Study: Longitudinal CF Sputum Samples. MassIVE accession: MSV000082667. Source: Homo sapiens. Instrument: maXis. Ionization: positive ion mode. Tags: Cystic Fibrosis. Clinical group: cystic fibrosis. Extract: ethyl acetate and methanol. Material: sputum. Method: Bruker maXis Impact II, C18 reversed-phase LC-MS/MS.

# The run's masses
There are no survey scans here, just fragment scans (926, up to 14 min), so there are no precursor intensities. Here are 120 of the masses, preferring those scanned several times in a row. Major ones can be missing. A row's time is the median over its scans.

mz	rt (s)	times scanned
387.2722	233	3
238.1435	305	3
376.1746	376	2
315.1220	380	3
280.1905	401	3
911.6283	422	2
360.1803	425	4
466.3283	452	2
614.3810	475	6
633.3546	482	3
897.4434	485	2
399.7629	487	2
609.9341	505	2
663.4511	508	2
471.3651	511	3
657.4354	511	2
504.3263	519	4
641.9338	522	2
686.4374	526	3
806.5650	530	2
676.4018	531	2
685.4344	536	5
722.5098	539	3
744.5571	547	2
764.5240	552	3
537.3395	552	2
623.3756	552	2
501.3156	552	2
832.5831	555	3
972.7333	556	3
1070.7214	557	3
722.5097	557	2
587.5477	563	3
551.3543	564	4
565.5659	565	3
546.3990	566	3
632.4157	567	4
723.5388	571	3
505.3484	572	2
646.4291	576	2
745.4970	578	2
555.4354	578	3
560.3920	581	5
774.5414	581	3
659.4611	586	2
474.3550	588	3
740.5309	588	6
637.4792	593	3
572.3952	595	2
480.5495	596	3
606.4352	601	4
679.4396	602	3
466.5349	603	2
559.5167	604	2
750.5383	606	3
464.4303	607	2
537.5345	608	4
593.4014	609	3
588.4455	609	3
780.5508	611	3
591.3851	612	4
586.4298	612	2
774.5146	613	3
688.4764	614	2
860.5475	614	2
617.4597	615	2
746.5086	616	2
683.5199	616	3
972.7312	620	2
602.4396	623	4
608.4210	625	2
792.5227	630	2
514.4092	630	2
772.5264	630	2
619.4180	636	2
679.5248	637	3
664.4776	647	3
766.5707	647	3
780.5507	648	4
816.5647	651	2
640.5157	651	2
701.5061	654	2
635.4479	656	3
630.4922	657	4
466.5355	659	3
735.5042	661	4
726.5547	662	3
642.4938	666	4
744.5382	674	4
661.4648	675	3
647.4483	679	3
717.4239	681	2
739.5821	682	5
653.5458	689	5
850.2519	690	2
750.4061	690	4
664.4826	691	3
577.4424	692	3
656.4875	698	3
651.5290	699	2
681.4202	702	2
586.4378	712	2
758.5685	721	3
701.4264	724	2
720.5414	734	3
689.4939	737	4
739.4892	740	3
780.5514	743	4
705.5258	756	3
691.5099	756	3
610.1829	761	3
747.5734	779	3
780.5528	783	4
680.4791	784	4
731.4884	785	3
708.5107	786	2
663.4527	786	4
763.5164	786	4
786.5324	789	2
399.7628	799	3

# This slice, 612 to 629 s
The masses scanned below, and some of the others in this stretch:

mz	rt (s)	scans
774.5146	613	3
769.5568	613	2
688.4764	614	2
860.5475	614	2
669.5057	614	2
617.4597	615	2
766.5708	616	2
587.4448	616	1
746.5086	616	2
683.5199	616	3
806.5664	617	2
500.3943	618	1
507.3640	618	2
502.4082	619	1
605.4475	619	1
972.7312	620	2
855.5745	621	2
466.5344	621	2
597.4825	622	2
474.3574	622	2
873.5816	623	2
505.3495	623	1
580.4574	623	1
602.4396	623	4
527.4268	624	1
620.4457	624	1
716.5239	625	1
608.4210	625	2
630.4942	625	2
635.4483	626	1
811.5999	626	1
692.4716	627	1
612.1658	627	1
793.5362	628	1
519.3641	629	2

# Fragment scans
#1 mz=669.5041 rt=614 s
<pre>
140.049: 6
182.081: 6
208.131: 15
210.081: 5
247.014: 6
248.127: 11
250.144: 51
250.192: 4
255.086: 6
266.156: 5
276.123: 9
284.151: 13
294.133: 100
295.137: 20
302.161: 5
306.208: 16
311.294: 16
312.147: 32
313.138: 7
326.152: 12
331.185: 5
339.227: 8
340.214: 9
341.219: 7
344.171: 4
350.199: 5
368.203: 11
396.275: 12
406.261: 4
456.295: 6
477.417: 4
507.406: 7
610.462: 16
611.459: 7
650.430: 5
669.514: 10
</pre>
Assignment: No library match. Candidate ion formulas, none certain: C37H69N2O8+ 0.08.

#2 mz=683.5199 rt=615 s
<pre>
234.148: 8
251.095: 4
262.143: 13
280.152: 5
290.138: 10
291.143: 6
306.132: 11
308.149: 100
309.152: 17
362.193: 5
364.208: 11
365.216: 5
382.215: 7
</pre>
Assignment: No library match. Candidate ion formulas, none certain: C38H71N2O8+ 0.10.

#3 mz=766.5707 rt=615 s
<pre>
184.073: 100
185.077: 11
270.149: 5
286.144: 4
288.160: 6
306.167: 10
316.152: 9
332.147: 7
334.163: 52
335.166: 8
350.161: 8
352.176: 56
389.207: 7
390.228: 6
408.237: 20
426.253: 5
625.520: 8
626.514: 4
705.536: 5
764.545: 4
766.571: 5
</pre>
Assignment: ether phosphatidylcholine; PC O-36:5; C44H80NO7P; [M+H]+.
Fragment ions: 184.073 C5H15NO4P+; 270.149 C17H20NO2+; 286.144 C17H20NO3+; 288.160 C17H22NO3+; 306.167 C17H24NO4+; 766.571 precursor

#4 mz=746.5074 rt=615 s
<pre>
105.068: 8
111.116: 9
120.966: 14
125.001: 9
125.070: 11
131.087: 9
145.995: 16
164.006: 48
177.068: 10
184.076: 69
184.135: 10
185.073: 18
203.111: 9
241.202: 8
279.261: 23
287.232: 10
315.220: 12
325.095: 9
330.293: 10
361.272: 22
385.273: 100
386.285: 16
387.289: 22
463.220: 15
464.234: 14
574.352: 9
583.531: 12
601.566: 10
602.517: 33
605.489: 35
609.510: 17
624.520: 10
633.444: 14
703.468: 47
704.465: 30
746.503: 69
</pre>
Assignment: Composition C41H74NNaO7P+; not identified further. Likely class: Glycerophospholipids. Another ion of the same compound would help confirm this.
Fragment ions: 111.116 C8H15+; 131.087 C10H11+; 164.006 C2H8NNaO4P+; 184.076 C12H10NO+; 287.232 C18H32NaO+; 463.220 C23H37NaO6P+; 605.489 C39H66NaO3+ (C2H8NO4P lost); 703.468 C39H69NaO7P+ (C2H5N lost); 704.465 C38H68NNaO7P+ (C3H6 lost); 746.503 precursor

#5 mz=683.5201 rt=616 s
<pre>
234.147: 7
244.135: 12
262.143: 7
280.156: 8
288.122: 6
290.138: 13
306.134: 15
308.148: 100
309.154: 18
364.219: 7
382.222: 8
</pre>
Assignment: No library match. Candidate ion formulas, none certain: C38H71N2O8+ 0.09.

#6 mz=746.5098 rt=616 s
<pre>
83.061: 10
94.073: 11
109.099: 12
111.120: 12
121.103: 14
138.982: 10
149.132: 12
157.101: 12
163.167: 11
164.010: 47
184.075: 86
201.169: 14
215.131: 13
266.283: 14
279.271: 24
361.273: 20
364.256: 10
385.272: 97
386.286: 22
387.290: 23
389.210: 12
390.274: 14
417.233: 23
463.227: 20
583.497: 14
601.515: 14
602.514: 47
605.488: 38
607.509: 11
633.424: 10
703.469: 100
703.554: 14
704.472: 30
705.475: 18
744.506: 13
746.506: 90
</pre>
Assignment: Tentative composition C43H73NO7P+. A better scan would help confirm this.
Fragment ions: 149.132 C11H17+; 157.101 C12H13+; 164.010 C4H7NO4P+; 266.283 C18H36N+; 361.273 C23H37O3+; 387.290 C25H39O3+; 390.274 C20H41NO4P+; 463.227 C25H36O6P+; 601.515 C39H69O4+ (C4H4NO3P lost); 602.514 C38H68NO4+ (C5H5O3P lost); 607.509 C41H67O3+ (C2H6NO4P lost); 633.424 C37H62O6P+ (C6H11NO lost); 703.469 C41H68O7P+ (C2H5N lost); 746.506 precursor

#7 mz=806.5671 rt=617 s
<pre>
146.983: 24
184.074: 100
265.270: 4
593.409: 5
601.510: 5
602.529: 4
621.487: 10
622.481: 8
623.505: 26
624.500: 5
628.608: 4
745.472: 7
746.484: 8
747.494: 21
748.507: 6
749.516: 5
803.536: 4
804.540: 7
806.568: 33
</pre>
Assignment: Probably PC 38:6, C46H80NO8P, as [M+H]+.
Fragment ions: 146.983 C4H4O4P+; 747.494 C43H72O8P+ (C3H9N lost); 749.516 C43H74O8P+ (C3H7N lost); 806.568 precursor

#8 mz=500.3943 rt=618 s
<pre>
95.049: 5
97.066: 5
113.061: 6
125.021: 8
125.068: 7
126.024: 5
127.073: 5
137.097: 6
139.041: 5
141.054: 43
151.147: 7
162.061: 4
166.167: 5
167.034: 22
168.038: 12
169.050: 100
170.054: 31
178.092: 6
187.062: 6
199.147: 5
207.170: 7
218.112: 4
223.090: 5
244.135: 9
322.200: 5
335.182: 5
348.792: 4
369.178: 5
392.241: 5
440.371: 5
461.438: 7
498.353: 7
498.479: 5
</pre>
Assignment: Tentative composition C28H54NO6+.
Fragment ions: 95.049 C6H7O+; 97.066 C6H9O+; 113.061 C6H9O2+; 141.054 C7H9O3+; 151.147 C11H19+; 167.034 C8H7O4+; 169.050 C8H9O4+; 199.147 C15H19+; 440.371 C26H50NO4+ (C2H4O2 lost)

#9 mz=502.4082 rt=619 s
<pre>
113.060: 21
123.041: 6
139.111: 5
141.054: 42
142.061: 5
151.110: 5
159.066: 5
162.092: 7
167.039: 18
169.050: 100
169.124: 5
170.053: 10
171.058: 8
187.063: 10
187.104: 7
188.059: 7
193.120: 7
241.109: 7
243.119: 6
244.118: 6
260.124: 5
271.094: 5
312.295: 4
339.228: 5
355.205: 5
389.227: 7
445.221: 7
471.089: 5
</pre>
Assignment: Tentative composition C28H56NO6+.
Candidates for C28H52O6 [M+NH4]+, with the chance of each: 3,4-bis(decoxycarbonyl)hexanoic acid, CCCCCCCCCCOC(=O)C(CC)C(CC(=O)O)C(=O)OCCCCCCCCCC (10%); not listed (90%)
Fragment ions: 113.060 C6H9O2+; 139.111 C9H15O+; 141.054 C7H9O3+; 159.066 C7H11O4+; 162.092 C10H12NO+; 169.050 C8H9O4+; 193.120 C12H17O2+; 244.118 C11H18NO5+

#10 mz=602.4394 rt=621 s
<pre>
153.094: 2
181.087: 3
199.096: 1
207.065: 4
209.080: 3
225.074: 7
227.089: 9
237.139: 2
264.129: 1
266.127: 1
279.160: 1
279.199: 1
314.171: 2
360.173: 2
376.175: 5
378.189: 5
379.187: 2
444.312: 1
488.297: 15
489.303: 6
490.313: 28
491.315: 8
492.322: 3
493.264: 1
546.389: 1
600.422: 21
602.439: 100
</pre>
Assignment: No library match. Candidate ion formulas, none certain: C36H60NO6+ 0.49.

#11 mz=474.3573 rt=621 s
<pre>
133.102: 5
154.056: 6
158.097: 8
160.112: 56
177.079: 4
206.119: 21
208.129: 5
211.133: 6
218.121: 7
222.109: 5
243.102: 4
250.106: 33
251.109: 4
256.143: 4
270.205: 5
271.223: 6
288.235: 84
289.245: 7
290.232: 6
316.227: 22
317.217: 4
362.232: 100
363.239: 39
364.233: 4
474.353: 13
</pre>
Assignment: Composition C29H48NO4+; not identified further.
Fragment ions: 133.102 C10H13+; 158.097 C11H12N+; 160.112 C11H14N+; 206.119 C12H16NO2+; 211.133 C12H19O3+; 243.102 C15H15O3+; 250.106 C13H16NO4+; 270.205 C15H28NO3+; 290.232 C15H32NO4+ (C14H16 lost); 316.227 C20H30NO2+ (C9H18O2 lost); 362.232 C21H32NO4+ (C8H16 lost); 474.353 precursor

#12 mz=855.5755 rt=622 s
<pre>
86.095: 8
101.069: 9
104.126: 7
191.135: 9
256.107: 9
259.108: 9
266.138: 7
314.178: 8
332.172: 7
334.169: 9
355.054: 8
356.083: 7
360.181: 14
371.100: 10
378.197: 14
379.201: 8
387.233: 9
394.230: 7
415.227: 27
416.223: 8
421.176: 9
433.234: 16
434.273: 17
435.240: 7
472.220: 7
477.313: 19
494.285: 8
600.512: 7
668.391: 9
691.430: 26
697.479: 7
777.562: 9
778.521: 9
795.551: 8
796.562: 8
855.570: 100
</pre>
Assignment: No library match. No confident formula. Precursor loses C2H4O2 to 795.551. Fragments with one fitting formula: 86.095 C5H12N+.

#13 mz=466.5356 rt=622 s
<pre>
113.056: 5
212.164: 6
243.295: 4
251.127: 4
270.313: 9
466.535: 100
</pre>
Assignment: Tentative composition C32H68N+.

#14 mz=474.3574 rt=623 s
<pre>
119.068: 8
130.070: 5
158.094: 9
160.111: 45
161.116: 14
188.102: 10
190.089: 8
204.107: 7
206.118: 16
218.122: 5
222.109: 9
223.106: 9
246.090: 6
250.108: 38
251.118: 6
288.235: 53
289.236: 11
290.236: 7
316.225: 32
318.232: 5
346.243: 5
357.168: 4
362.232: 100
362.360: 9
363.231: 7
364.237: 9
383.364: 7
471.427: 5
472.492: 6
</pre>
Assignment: Tentative composition C29H48NO4+. Likely class: Piperidines.
Fragment ions: 160.111 C11H14N+; 206.118 C12H16NO2+; 250.108 C13H16NO4+; 316.225 C20H30NO2+ (C9H18O2 lost); 362.232 C21H32NO4+ (C8H16 lost); 383.364 C28H47+ (CHNO4 lost)

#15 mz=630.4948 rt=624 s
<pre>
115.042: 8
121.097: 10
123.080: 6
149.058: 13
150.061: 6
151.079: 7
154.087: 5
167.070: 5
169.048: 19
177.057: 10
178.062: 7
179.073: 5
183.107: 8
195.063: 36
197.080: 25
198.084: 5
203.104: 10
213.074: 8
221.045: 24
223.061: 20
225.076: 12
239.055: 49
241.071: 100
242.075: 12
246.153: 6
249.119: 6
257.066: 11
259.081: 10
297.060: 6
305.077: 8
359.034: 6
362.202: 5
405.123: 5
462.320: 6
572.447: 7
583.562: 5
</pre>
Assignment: Tentative composition C35H68NO8+.
Fragment ions: 123.080 C8H11O+; 149.058 C9H9O2+; 154.087 C8H12NO2+; 167.070 C9H11O3+; 169.048 C8H9O4+; 195.063 C10H11O4+; 197.080 C10H13O4+; 213.074 C10H13O5+; 221.045 C11H9O5+; 223.061 C11H11O5+; 225.076 C11H13O5+; 239.055 C11H11O6+; 241.071 C11H13O6+; 257.066 C11H13O7+; 259.081 C11H15O7+; 572.447 C32H62NO7+ (C3H6O lost)

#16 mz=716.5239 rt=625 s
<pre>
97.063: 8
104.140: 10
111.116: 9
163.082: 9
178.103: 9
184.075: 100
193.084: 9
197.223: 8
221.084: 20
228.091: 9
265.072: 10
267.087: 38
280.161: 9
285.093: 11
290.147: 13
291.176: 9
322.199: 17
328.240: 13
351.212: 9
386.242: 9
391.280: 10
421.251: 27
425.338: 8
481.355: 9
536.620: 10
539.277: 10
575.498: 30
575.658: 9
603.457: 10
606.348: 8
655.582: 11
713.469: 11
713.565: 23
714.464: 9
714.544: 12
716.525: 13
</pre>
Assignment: Tentative composition C39H75NO8P+. Likely class: Glycerophospholipids.
Fragment ions: 97.063 C6H9O+; 111.116 C8H15+; 184.075 C12H10NO+; 193.084 C11H13O3+; 291.176 C21H23O+; 322.199 C18H28NO4+; 351.212 C27H27+; 386.242 C20H37NO4P+; 391.280 C24H39O4+; 425.338 C22H50O5P+; 716.525 precursor

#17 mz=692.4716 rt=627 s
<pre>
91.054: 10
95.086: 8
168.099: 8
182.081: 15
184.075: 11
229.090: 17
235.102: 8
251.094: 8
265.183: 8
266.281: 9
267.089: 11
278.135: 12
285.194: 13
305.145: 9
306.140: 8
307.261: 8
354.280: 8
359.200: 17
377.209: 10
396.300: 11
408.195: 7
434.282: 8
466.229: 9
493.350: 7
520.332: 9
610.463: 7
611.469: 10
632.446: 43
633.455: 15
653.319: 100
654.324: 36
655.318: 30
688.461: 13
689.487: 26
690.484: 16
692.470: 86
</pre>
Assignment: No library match. No confident formula. Precursor loses C2H4O2 to 632.446. Fragments with one fitting formula: 95.086 C7H11+, 91.054 C7H7+.

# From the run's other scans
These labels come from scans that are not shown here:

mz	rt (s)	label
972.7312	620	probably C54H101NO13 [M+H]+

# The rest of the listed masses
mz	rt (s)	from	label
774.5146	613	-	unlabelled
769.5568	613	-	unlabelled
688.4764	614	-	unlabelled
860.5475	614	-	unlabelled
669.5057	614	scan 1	unlabelled
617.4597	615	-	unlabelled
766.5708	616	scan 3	PC O-36:5, C44H80NO7P [M+H]+
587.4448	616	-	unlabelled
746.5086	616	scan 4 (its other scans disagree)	probably C41H74NNaO7P+
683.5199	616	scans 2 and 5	unlabelled
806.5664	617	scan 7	likely PC 38:6, C46H80NO8P [M+H]+
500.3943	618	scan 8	tentatively C28H54NO6+
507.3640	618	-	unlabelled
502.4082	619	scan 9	tentatively C28H56NO6+
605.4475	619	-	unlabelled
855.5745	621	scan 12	unlabelled
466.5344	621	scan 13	tentatively C32H68N+
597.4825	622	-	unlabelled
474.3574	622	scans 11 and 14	C29H48NO4+
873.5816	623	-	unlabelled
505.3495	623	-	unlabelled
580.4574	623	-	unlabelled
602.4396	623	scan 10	unlabelled
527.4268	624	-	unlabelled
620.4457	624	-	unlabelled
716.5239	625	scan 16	tentatively C39H75NO8P+
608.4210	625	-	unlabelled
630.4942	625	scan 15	tentatively C35H68NO8+
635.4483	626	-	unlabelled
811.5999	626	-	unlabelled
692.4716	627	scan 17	unlabelled
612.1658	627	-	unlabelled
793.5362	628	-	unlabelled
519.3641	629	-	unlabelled